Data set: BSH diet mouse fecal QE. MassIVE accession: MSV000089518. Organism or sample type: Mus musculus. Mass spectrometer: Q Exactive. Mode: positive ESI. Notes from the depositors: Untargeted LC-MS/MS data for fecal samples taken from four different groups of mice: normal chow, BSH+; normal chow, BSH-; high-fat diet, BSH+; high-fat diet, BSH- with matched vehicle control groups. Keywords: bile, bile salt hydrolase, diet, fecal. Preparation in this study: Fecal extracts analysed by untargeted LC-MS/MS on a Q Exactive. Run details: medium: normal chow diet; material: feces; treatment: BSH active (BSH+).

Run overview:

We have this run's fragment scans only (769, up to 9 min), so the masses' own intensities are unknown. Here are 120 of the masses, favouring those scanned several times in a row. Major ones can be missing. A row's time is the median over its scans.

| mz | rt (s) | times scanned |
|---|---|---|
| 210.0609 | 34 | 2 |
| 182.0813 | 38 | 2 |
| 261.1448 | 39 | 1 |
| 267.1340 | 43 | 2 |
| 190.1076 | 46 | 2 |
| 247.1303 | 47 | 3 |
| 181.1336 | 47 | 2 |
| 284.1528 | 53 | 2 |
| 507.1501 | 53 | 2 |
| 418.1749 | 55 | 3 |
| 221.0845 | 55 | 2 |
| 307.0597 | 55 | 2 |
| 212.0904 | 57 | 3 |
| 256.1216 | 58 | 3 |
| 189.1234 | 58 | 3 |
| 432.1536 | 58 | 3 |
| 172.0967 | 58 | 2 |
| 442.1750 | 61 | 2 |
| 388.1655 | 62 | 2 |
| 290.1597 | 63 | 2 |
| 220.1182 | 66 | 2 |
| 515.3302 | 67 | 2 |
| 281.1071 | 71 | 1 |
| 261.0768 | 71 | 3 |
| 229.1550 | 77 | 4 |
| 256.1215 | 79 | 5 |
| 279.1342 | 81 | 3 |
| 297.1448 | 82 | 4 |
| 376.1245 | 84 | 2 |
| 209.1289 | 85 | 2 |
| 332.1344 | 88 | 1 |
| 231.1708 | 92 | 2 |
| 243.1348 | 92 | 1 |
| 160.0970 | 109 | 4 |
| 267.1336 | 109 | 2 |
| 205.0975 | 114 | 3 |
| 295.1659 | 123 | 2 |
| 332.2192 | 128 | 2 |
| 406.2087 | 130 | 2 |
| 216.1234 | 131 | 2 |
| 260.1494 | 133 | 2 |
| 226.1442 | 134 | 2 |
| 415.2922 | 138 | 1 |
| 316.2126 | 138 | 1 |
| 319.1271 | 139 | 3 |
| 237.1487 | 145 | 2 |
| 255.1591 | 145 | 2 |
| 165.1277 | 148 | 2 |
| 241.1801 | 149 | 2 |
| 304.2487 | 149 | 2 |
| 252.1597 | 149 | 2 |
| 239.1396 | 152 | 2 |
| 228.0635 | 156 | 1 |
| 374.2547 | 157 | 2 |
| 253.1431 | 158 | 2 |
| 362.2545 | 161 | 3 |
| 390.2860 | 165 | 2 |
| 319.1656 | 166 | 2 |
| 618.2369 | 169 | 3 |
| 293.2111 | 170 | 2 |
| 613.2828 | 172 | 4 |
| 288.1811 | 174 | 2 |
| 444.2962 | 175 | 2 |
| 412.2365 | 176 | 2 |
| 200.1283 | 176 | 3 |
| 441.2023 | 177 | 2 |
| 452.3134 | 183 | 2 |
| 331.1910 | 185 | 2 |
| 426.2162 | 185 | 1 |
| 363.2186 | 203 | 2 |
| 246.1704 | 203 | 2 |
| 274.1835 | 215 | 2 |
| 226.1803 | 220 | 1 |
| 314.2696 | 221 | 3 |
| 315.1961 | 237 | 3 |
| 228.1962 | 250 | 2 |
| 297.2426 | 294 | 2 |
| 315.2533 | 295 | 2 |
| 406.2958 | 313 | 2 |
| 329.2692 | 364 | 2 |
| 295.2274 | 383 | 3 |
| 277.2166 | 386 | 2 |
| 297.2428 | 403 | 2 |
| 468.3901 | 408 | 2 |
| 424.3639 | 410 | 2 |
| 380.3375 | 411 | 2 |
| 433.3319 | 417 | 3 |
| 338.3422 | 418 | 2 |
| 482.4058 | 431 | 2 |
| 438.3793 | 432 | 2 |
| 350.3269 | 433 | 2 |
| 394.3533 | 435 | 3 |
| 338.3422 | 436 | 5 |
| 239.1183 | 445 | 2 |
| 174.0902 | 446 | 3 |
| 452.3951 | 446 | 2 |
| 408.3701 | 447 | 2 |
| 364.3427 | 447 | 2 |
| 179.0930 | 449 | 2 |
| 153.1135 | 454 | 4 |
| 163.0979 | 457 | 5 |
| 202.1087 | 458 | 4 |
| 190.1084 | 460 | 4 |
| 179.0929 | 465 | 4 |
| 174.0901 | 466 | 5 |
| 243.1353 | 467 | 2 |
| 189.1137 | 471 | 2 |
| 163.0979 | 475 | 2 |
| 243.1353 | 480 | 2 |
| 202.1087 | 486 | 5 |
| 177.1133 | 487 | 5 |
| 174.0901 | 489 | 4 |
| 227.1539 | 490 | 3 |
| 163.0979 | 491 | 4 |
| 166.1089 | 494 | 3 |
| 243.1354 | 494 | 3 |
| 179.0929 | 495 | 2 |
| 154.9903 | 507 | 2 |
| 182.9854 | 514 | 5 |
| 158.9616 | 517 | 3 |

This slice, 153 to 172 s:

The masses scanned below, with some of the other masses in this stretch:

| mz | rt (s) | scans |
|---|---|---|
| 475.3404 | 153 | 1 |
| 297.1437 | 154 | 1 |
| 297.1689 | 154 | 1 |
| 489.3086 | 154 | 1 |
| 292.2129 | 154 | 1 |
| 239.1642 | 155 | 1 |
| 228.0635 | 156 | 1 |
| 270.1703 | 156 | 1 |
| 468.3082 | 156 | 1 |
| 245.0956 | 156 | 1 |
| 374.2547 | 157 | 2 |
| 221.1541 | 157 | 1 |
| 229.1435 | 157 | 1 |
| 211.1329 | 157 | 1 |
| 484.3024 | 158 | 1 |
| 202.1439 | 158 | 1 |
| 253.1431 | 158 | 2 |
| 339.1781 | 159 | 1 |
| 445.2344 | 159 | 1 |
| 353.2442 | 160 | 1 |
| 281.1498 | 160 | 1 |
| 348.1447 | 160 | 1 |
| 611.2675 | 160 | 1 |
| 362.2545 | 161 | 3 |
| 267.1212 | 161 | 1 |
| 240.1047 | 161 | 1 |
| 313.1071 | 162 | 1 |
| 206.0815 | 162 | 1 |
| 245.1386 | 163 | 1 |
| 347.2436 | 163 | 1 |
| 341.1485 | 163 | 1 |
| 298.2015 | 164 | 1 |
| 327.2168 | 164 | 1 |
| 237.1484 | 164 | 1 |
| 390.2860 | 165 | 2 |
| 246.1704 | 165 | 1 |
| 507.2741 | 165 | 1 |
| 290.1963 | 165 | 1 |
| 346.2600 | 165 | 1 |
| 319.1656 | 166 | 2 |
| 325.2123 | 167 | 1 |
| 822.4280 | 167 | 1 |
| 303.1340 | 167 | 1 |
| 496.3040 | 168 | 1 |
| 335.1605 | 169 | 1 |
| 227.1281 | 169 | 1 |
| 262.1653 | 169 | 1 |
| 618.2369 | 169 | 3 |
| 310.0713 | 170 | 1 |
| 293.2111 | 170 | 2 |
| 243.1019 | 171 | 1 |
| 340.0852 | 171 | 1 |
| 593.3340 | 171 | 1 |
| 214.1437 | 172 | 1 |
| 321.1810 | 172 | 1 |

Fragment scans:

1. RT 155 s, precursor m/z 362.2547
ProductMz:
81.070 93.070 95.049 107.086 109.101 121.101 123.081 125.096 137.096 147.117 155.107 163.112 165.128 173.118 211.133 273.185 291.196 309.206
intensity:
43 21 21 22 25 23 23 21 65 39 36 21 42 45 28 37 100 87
C18H36NO6+; most likely C18H32O6 as [M+NH4]+. No structure assigned. Estimated probability 0.98.
Peaks: 81.070: C6H9+; 93.070: C7H9+; 95.049: C6H7O+; 107.086: C8H11+; 109.101: C8H13+; 121.101: C9H13+; 123.081: C8H11O+; 125.096: C8H13O+; 137.096: C9H13O+; 147.117: C11H15+; 155.107: C9H15O2+; 163.112: C11H15O+; 165.128: C11H17O+; 173.118: C9H17O3+; 273.185: C18H25O2+; 291.196: C18H27O3+; 309.206: C18H29O4+ loss of 2 H2O + NH3
Structure candidates for C18H32O6 [M+NH4]+, most likely first: delta14-10-PhytoF, CCC(O)C=CC1OC(C(O)CCCCCCCC(=O)O)CC1O 13%; delta14-9-PhytoF, CCC(O)C=CC(O)C1CC(O)C(CCCCCCCC(=O)O)O1 9%; delta10-13-PhytoF, CCC1OC(C(O)C=CC(O)CCCCCCCC(=O)O)CC1O 4%; FA 18:2+4O, CCC(O)C1CC(O)C(C=CC(O)CCCCCCCC(=O)O)O1 4%; not listed 70%

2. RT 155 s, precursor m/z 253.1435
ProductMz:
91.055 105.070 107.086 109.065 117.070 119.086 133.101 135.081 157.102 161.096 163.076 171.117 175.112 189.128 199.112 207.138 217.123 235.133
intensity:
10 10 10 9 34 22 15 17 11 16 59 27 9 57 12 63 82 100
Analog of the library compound (CC1C(=O)OC2C1CCC1(C)C(=O)C(=O)C(O)C(C)C21); mass difference -27.9949, -CO. Ion C14H21O4+, neutral C14H20O4. The scaffold is a hypothesis.
Peaks: 91.055: C7H7+; 105.070: C8H9+; 107.086: C8H11+; 109.065: C7H9O+; 119.086: C9H11+; 133.101: C10H13+; 135.081: C9H11O+; 157.102: C12H13+; 161.096: C11H13O+ loss of C3H8O3; 163.076: C10H11O2+ loss of C4H10O2; 171.117: C13H15+; 175.112: C12H15O+ loss of C2H6O3; 189.128: C13H17O+ loss of CH2O2 + H2O; 199.112: C14H15O+ loss of 3 H2O; 207.138: C13H19O2+ loss of CH2O2; 217.123: C14H17O2+ loss of 2 H2O; 235.133: C14H19O3+ loss of H2O

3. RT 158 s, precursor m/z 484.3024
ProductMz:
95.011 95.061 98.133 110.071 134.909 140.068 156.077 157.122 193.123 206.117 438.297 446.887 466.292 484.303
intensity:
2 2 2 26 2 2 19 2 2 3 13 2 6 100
C24H42N3O7+; most likely C24H41N3O7 as [M+H]+. No structure assigned. Estimated probability 0.80. Class: Carboxylic acids and derivatives.
Peaks: 95.061: C5H7N2+; 110.071: C5H8N3+; 156.077: C6H10N3O2+; 157.122: C9H17O2+; 193.123: C12H17O2+; 206.117: C12H16NO2+; 438.297: C23H40N3O5+ loss of CH2O2; 466.292: C24H40N3O6+ loss of H2O; 484.303: C24H42N3O7+ (precursor)
Structure candidates for C24H41N3O7 [M+H]+, most likely first: CC(CCCCCCCCCC(=O)NC(Cc1cnc[nH]1)C(=O)O)OC1OC(C)C(O)CC1O (in silico) 11%; not listed 89%

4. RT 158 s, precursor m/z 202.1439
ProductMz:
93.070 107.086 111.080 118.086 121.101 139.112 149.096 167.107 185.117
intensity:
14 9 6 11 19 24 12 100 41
Composition C10H20NO3+; not identified further. Estimated probability 1.00. Class: Lactones.
Peaks: 93.070: C7H9+; 107.086: C8H11+; 111.080: C7H11O+ loss of C3H9NO2; 121.101: C9H13+; 139.112: C9H15O+ loss of CH5NO2; 149.096: C10H13O+ loss of 2 H2O + NH3; 167.107: C10H15O2+ loss of H2O + NH3; 185.117: C10H17O3+ loss of NH3

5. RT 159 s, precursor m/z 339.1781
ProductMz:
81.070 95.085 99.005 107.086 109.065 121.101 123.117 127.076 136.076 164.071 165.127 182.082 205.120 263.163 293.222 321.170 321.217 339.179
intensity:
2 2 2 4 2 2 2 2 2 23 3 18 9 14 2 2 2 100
Small ions: 165.127 C11H17O+, 136.076 C8H10NO+, 127.076 C7H11O2+, 123.117 C9H15+, 121.101 C9H13+, 109.065 C7H9O+, 107.086 C8H11+, 95.085 C7H11+, 81.070 C6H9+. Formula: undetermined. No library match.

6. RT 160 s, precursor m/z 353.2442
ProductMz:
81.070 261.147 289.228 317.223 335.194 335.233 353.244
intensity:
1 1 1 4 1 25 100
C19H33N2O4+; most likely C19H32N2O4 as [M+H]+. No structure assigned. Estimated probability 0.92. Class: Fatty Acyls.
Peaks: 289.228: C18H29N2O+ loss of CH2O2 + H2O; 317.223: C19H29N2O2+ loss of 2 H2O; 335.233: C19H31N2O3+ loss of H2O; 353.244: C19H33N2O4+ (precursor)

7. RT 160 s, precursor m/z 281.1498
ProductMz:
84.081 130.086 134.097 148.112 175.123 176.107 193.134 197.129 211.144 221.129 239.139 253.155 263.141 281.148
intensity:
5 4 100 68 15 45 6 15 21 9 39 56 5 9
C14H21N2O4+; most likely C14H20N2O4 as [M+H]+. No structure assigned. Estimated probability 0.72. Class: Carboxylic acids and derivatives.
Peaks: 84.081: C5H10N+; 130.086: C6H12NO2+; 134.097: C9H12N+; 148.112: C10H14N+; 175.123: C11H15N2+; 176.107: C11H14NO+; 193.134: C11H17N2O+ loss of C3H4O3; 197.129: C10H17N2O2+ loss of C4H4O2; 211.144: C11H19N2O2+ loss of C3H2O2; 221.129: C12H17N2O2+ loss of C2H4O2; 239.139: C12H19N2O3+ loss of C2H2O; 253.155: C13H21N2O3+ loss of CO; 281.148: C14H21N2O4+ (precursor)
Structure candidates for C14H20N2O4 [M+H]+, most likely first: CC(=O)NC(CCCCn1c(C)ccc1C=O)C(=O)O (in silico) 14%; CC(=O)NC1C=CC(CCC(NC(C)=O)C(=O)O)C=C1 9%; CC(=O)NC(CCCCn1cccc1C(C)=O)C(=O)O (in silico) 4%; not listed 73%

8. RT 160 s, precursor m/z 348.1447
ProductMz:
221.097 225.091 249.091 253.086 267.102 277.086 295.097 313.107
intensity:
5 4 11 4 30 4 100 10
Composition C18H22NO6+; not identified further. Estimated probability 0.99.
Peaks: 221.097: C16H13O+; 225.091: C15H13O2+; 249.091: C17H13O2+; 267.102: C17H15O3+; 295.097: C18H15O4+ loss of 2 H2O + NH3; 313.107: C18H17O5+ loss of H2O + NH3

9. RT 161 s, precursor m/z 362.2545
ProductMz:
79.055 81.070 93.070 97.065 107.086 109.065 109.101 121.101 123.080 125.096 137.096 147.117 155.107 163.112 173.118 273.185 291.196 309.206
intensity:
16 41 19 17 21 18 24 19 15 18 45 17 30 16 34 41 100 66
C18H36NO6+; most likely C18H32O6 as [M+NH4]+. No structure assigned. Estimated probability 0.98.
Peaks: 79.055: C6H7+; 81.070: C6H9+; 93.070: C7H9+; 97.065: C6H9O+; 107.086: C8H11+; 109.065: C7H9O+; 109.101: C8H13+; 121.101: C9H13+; 123.080: C8H11O+; 125.096: C8H13O+; 137.096: C9H13O+; 147.117: C11H15+; 155.107: C9H15O2+; 163.112: C11H15O+; 173.118: C9H17O3+; 273.185: C18H25O2+; 291.196: C18H27O3+; 309.206: C18H29O4+ loss of 2 H2O + NH3
Structure candidates for C18H32O6 [M+NH4]+, most likely first: delta14-10-PhytoF, CCC(O)C=CC1OC(C(O)CCCCCCCC(=O)O)CC1O 13%; delta14-9-PhytoF, CCC(O)C=CC(O)C1CC(O)C(CCCCCCCC(=O)O)O1 9%; delta10-13-PhytoF, CCC1OC(C(O)C=CC(O)CCCCCCCC(=O)O)CC1O 4%; FA 18:2+4O, CCC(O)C1CC(O)C(C=CC(O)CCCCCCCC(=O)O)O1 4%; not listed 70%

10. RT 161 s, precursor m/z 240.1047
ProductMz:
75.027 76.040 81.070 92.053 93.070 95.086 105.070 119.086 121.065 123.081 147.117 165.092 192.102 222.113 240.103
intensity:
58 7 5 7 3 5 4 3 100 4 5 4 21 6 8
C12H18NO2S+; most likely C12H17NO2S as [M+H]+. No structure assigned. Estimated probability 0.90. Class: Phenols.
Peaks: 75.027: C3H7S+; 76.040: C2H6NO2+; 81.070: C6H9+; 92.053: C3H10NS+; 95.086: C7H11+; 121.065: C8H9O+; 123.081: C8H11O+; 147.117: C11H15+ loss of CH3NO2S; 192.102: C11H14NO2+ loss of CH4S; 240.103: C12H18NO2S+ (precursor)

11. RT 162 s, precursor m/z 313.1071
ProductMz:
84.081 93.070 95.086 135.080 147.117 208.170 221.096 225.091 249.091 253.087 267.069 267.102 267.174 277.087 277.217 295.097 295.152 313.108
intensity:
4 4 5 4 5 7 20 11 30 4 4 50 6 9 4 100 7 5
C18H17O5+; most likely C18H16O5 as [M+H]+. No structure assigned. Estimated probability 0.86.
Peaks: 93.070: C7H9+; 95.086: C7H11+; 221.096: C16H13O+ loss of C2H4O4; 225.091: C15H13O2+ loss of C3H4O3; 249.091: C17H13O2+ loss of CH2O2 + H2O; 267.102: C17H15O3+ loss of CH2O2; 277.087: C18H13O3+ loss of 2 H2O; 295.097: C18H15O4+ loss of H2O; 313.108: C18H17O5+ (precursor)

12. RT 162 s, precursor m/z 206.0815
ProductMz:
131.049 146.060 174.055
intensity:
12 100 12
C11H12NO3+; most likely C11H11NO3 as [M+H]+. No structure assigned. Estimated probability 0.88.
Peaks: 131.049: C9H7O+ loss of C2H5NO2; 146.060: C9H8NO+ loss of C2H4O2; 174.055: C10H8NO2+ loss of CH4O

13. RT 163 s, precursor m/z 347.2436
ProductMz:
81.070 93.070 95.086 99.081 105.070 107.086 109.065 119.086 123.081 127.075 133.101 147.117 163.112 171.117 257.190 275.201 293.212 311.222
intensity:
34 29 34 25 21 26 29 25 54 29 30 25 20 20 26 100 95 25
C18H35O6+; most likely C18H34O6 as [M+H]+. No structure assigned. Estimated probability 0.96. Class: Fatty Acyls.
Peaks: 81.070: C6H9+; 93.070: C7H9+; 95.086: C7H11+; 99.081: C6H11O+; 105.070: C8H9+; 107.086: C8H11+; 109.065: C7H9O+; 119.086: C9H11+; 123.081: C8H11O+; 127.075: C7H11O2+; 133.101: C10H13+; 147.117: C11H15+; 163.112: C11H15O+; 171.117: C13H15+; 257.190: C18H25O+; 275.201: C18H27O2+; 293.212: C18H29O3+ loss of 3 H2O; 311.222: C18H31O4+ loss of 2 H2O

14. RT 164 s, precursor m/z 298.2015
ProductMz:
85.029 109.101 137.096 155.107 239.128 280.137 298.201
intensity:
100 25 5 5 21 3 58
Lipid: CAR 9:2 (C16H27NO4, [M+H]+). Double-bond position and branching are not determined.
Peaks: 85.029: C4H5O2+; 109.101: C8H13+; 137.096: C9H13O+; 155.107: C9H15O2+; 239.128: C13H19O4+ loss of C3H9N; 298.201: C16H28NO4+ (precursor)

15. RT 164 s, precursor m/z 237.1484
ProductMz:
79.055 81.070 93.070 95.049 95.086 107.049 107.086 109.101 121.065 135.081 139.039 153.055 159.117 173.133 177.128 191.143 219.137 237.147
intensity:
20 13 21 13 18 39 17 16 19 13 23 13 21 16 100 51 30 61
Composition C14H21O3+; not identified further. Estimated probability 1.00.
Peaks: 79.055: C6H7+; 81.070: C6H9+; 93.070: C7H9+; 95.049: C6H7O+; 95.086: C7H11+; 107.049: C7H7O+; 107.086: C8H11+; 109.101: C8H13+; 121.065: C8H9O+; 135.081: C9H11O+; 139.039: C7H7O3+ loss of C7H14; 153.055: C8H9O3+ loss of C6H12; 159.117: C12H15+ loss of C2H6O3; 173.133: C13H17+ loss of CH2O2 + H2O; 177.128: C12H17O+ loss of C2H4O2; 191.143: C13H19O+ loss of CH2O2; 219.137: C14H19O2+ loss of H2O; 237.147: C14H21O3+ (precursor)

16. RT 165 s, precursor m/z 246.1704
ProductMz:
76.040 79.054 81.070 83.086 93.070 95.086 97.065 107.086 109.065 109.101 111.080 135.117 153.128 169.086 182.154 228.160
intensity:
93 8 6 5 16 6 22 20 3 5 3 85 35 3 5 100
Composition C12H24NO4+; not identified further. Estimated probability 1.00. Class: Carboxylic acids and derivatives.
Peaks: 76.040: C2H6NO2+; 79.054: C6H7+; 81.070: C6H9+; 83.086: C6H11+; 93.070: C7H9+; 95.086: C7H11+; 97.065: C6H9O+; 107.086: C8H11+; 109.101: C8H13+; 135.117: C10H15+; 153.128: C10H17O+ loss of C2H7NO3; 182.154: C11H20NO+ loss of CH2O2 + H2O; 228.160: C12H22NO3+ loss of H2O

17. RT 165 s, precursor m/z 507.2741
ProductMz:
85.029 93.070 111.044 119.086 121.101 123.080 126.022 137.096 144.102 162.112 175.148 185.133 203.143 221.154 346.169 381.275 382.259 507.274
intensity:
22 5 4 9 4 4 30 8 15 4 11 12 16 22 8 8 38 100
C23H43N2O8S+; most likely C23H42N2O8S as [M+H]+. No structure assigned. Estimated probability 0.76.
Peaks: 85.029: C4H5O2+; 93.070: C7H9+; 111.044: C6H7O2+; 119.086: C9H11+; 121.101: C9H13+; 123.080: C8H11O+; 126.022: C2H8NO3S+; 137.096: C9H13O+; 144.102: C7H14NO2+; 162.112: C7H16NO3+; 175.148: C13H19+; 185.133: C14H17+; 203.143: C14H19O+; 221.154: C14H21O2+; 346.169: C16H28NO5S+; 381.275: C21H37N2O4+; 382.259: C21H36NO5+; 507.274: C23H43N2O8S+ (precursor)
Structure candidates for C23H42N2O8S [M+H]+, most likely first: C[N+](C)(C)CC(CC(=O)[O-])OC(=O)CCCCCCCC=CCCCC(=O)NCCS(=O)(=O)O (in silico) 11%; not listed 89%

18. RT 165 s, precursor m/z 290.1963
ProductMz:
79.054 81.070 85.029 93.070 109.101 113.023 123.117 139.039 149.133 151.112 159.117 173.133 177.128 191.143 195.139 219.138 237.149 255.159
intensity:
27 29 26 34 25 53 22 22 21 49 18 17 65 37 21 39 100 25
Composition C14H28NO5+; not identified further. Estimated probability 1.00.
Peaks: 79.054: C6H7+; 81.070: C6H9+; 85.029: C4H5O2+; 93.070: C7H9+; 109.101: C8H13+; 113.023: C5H5O3+; 123.117: C9H15+; 139.039: C7H7O3+; 149.133: C11H17+; 151.112: C10H15O+; 159.117: C12H15+; 173.133: C13H17+; 177.128: C12H17O+; 191.143: C13H19O+; 195.139: C12H19O2+; 219.138: C14H19O2+; 237.149: C14H21O3+ loss of 2 H2O + NH3; 255.159: C14H23O4+ loss of H2O + NH3

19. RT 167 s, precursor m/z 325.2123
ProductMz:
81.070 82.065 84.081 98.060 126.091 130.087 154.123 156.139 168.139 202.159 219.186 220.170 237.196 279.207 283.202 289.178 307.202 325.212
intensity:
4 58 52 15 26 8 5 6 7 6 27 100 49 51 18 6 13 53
Composition C17H29N2O4+; not identified further. Estimated probability 0.94. Class: Carboxylic acids and derivatives.
Peaks: 81.070: C6H9+; 82.065: C5H8N+; 84.081: C5H10N+; 98.060: C5H8NO+; 126.091: C7H12NO+; 130.087: C6H12NO2+; 154.123: C9H16NO+; 156.139: C9H18NO+; 168.139: C10H18NO+; 202.159: C14H20N+; 219.186: C14H23N2+; 220.170: C14H22NO+; 237.196: C14H25N2O+ loss of C3H4O3; 279.207: C16H27N2O2+ loss of CH2O2; 283.202: C15H27N2O3+ loss of C2H2O; 307.202: C17H27N2O3+ loss of H2O; 325.212: C17H29N2O4+ (precursor)

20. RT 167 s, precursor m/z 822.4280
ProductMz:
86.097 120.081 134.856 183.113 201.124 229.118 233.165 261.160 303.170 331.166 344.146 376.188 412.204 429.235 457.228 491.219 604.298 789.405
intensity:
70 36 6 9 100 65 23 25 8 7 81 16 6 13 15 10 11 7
C38H60N7O13+; most likely C38H59N7O13 as [M+H]+. No structure assigned. Estimated probability 0.94. Class: Polypeptides.
Peaks: 86.097: C5H12N+; 120.081: C8H10N+; 183.113: C9H15N2O2+; 201.124: C9H17N2O3+; 229.118: C10H17N2O4+; 233.165: C14H21N2O+; 261.160: C15H21N2O2+; 303.170: C17H23N2O3+; 429.235: C19H33N4O7+

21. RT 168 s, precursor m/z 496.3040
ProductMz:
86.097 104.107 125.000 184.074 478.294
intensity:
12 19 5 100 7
[M+H]+ of PC 15:0, C23H46NO8P. Estimated probability 0.95.
Peaks: 86.097: C5H12N+; 104.107: C5H14NO+; 125.000: C2H6O4P+; 184.074: C5H15NO4P+; 478.294: C23H45NO7P+ loss of H2O

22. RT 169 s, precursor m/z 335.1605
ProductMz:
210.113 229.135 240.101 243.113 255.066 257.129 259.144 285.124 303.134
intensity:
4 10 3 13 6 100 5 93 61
C17H23N2O5+; most likely C17H22N2O5 as [M+H]+. No structure assigned. Estimated probability 0.92.
Peaks: 243.113: C14H15N2O2+ loss of C3H8O3; 257.129: C15H17N2O2+ loss of C2H6O3; 259.144: C15H19N2O2+ loss of C2H4O3; 285.124: C16H17N2O3+; 303.134: C16H19N2O4+ loss of CH4O

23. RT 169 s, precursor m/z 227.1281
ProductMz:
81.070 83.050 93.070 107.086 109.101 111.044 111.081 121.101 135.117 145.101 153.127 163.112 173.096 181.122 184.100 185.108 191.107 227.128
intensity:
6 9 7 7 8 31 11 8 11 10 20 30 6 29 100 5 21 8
Composition C12H19O4+; not identified further. May be an in-source fragment. Estimated probability 1.00.
Peaks: 81.070: C6H9+; 83.050: C5H7O+; 93.070: C7H9+; 107.086: C8H11+; 109.101: C8H13+; 111.044: C6H7O2+; 111.081: C7H11O+; 121.101: C9H13+; 135.117: C10H15+ loss of C2H4O4; 145.101: C11H13+; 153.127: C10H17O+ loss of C2H2O3; 163.112: C11H15O+ loss of CH2O2 + H2O; 173.096: C12H13O+ loss of 3 H2O; 181.122: C11H17O2+ loss of CH2O2; 191.107: C12H15O2+ loss of 2 H2O; 227.128: C12H19O4+ (precursor)

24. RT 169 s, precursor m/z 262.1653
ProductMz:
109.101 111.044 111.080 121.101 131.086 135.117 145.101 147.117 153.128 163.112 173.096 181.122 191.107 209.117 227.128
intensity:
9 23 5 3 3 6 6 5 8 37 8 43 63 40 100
C12H24NO5+; most likely C12H20O5 as [M+NH4]+. No structure assigned. Estimated probability 0.99.
Peaks: 109.101: C8H13+; 111.044: C6H7O2+; 111.080: C7H11O+; 135.117: C10H15+; 145.101: C11H13+; 147.117: C11H15+; 153.128: C10H17O+; 163.112: C11H15O+; 173.096: C12H13O+; 181.122: C11H17O2+; 191.107: C12H15O2+; 209.117: C12H17O3+ loss of 2 H2O + NH3; 227.128: C12H19O4+ loss of H2O + NH3

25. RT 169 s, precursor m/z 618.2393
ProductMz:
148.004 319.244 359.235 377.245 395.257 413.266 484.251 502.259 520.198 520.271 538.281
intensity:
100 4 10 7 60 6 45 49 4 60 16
[M+Na]+ of C26H45NO10S2; a weak lead is 3-Sulfocholyltaurine, CC(CCC(=O)NCCS(=O)(=O)O)C1CCC2C3C(O)CC4CC(OS(=O)(=O)O)CCC4(C)C3CC(O)C12C or something close to it. Estimated probability 0.52. Class: Steroids and steroid derivatives.
Peaks: 413.266: C24H38NaO4+; 484.251: C22H39NNaO9+; 520.271: C26H43NNaO6S+ loss of H2O4S; 538.281: C26H45NNaO7S+ loss of SO3
Structure candidates for C26H45NO10S2 [M+Na]+, most likely first: 3-Sulfocholyltaurine, CC(CCC(=O)NCCS(=O)(=O)O)C1CCC2C3C(O)CC4CC(OS(=O)(=O)O)CCC4(C)C3CC(O)C12C 14%; CC(CCC(=O)NCCS(=O)(=O)O)C1CCC2C3C(OS(=O)(=O)O)CC4CC(O)CCC4(C)C3CC(O)C12C 9%; CC(CCC(=O)NCCS(=O)(=O)O)C1CCC2C3C(OS(=O)(=O)O)C(O)C4CC(O)CCC4(C)C3CCC12C 7%; not listed 70%

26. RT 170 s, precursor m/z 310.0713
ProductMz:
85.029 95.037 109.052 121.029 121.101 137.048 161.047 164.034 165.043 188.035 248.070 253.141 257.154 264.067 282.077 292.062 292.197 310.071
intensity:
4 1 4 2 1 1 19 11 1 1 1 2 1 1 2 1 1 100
Composition C17H12NO5+; not identified further. Estimated probability 0.95.
Peaks: 85.029: C4H5O2+; 121.029: C7H5O2+; 161.047: C9H7NO2+•; 164.034: C8H6NO3+; 188.035: C10H6NO3+; 248.070: C16H10NO2+ loss of CH2O3; 264.067: C16H10NO3+ loss of CH2O2; 282.077: C16H12NO4+ loss of CO; 310.071: C17H12NO5+ (precursor)

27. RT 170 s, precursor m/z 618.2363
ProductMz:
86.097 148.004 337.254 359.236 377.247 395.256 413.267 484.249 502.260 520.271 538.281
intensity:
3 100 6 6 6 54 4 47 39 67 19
[M+Na]+ of C26H45NO10S2; a weak lead is 3-Sulfocholyltaurine, CC(CCC(=O)NCCS(=O)(=O)O)C1CCC2C3C(O)CC4CC(OS(=O)(=O)O)CCC4(C)C3CC(O)C12C or something close to it. Estimated probability 0.52. Class: Steroids and steroid derivatives.
Peaks: 413.267: C24H38NaO4+; 502.260: C25H42O8S+•; 520.271: C26H43NNaO6S+ loss of H2O4S; 538.281: C26H45NNaO7S+ loss of SO3
Structure candidates for C26H45NO10S2 [M+Na]+, most likely first: 3-Sulfocholyltaurine, CC(CCC(=O)NCCS(=O)(=O)O)C1CCC2C3C(O)CC4CC(OS(=O)(=O)O)CCC4(C)C3CC(O)C12C 14%; CC(CCC(=O)NCCS(=O)(=O)O)C1CCC2C3C(OS(=O)(=O)O)CC4CC(O)CCC4(C)C3CC(O)C12C 9%; CC(CCC(=O)NCCS(=O)(=O)O)C1CCC2C3C(OS(=O)(=O)O)C(O)C4CC(O)CCC4(C)C3CCC12C 7%; not listed 70%

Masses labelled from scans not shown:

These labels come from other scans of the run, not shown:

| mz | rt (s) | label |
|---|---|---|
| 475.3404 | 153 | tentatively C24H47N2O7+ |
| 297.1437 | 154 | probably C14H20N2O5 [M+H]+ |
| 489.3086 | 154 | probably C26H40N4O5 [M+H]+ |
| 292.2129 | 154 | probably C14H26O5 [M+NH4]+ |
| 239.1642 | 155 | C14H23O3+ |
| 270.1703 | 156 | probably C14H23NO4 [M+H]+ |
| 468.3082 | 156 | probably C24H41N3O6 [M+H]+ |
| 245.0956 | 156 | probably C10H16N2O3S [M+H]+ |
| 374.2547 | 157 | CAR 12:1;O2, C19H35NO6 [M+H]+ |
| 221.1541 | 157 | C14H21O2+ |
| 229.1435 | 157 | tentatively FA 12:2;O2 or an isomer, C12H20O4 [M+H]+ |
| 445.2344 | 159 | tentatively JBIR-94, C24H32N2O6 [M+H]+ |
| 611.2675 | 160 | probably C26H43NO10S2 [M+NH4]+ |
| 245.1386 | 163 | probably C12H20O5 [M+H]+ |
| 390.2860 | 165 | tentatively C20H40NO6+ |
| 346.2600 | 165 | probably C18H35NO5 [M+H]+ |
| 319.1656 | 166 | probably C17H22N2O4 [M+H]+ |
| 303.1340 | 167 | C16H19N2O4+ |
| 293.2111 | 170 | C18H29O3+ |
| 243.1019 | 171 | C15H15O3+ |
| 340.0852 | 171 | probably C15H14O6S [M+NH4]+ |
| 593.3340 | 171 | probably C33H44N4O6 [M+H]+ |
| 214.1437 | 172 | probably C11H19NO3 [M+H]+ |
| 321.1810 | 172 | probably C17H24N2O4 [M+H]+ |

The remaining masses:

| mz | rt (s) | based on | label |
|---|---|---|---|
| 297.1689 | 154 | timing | probably [M+Na]+ of the molecule that gives 292.2129 (C14H26O5) |
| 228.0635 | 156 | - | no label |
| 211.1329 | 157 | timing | probably [M+H-H2O]+ of the molecule that gives 229.1435 (tentatively FA 12:2;O2 or an isomer) |
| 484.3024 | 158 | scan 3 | probably C24H41N3O7 [M+H]+ |
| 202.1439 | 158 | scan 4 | C10H20NO3+ |
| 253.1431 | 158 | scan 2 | C14H21O4+ |
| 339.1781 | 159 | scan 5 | no label |
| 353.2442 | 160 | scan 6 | probably C19H32N2O4 [M+H]+ |
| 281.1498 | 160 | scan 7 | probably C14H20N2O4 [M+H]+ |
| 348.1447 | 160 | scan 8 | C18H22NO6+ |
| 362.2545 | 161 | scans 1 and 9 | probably C18H32O6 [M+NH4]+ |
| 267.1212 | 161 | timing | probably [M+Na]+ of the molecule that gives 245.1386 (C12H20O5) |
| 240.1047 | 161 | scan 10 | probably C12H17NO2S [M+H]+ |
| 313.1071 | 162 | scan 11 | probably C18H16O5 [M+H]+ |
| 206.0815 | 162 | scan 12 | probably C11H11NO3 [M+H]+ |
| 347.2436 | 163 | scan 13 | probably C18H34O6 [M+H]+ |
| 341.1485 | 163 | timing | probably [M+Na]+ of the molecule that gives 319.1656 (C17H22N2O4) |
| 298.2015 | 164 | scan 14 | CAR 9:2, C16H27NO4 [M+H]+ |
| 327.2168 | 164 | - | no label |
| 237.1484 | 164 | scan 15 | C14H21O3+ |
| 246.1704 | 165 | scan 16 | C12H24NO4+ |
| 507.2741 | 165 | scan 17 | probably C23H42N2O8S [M+H]+ |
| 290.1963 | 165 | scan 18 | C14H28NO5+ |
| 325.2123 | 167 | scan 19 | C17H29N2O4+ |
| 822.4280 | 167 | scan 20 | probably C38H59N7O13 [M+H]+ |
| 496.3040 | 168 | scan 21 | PC 15:0, C23H46NO8P [M+H]+ |
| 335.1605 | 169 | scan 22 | probably C17H22N2O5 [M+H]+ |
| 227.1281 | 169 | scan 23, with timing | probably [M+H-H2O]+ of the molecule that gives 262.1653 (C12H20O5) |
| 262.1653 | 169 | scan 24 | probably C12H20O5 [M+NH4]+ |
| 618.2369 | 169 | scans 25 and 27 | tentatively 3-Sulfocholyltaurine or an isomer, C26H45NO10S2 [M+Na]+ |
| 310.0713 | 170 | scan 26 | C17H12NO5+ |

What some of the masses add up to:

- At 154 s, 2 masses probably come from one molecule, C14H26O5: 292.2129 [M+NH4]+ and 297.1689 [M+Na]+.
- At 157 s, 2 masses probably come from one molecule, tentatively FA 12:2;O2 or an isomer (C12H20O4): 229.1435 [M+H]+ and 211.1329 [M+H-H2O]+.
- At 163 s, 2 masses probably come from one molecule, C12H20O5: 245.1386 [M+H]+ and 267.1212 [M+Na]+.
- At 166 s, 2 masses probably come from one molecule, C17H22N2O4: 319.1656 [M+H]+ and 341.1485 [M+Na]+.
- At 169 s, 2 masses probably come from one molecule, C12H20O5: 262.1653 [M+NH4]+ and 227.1281 [M+H-H2O]+.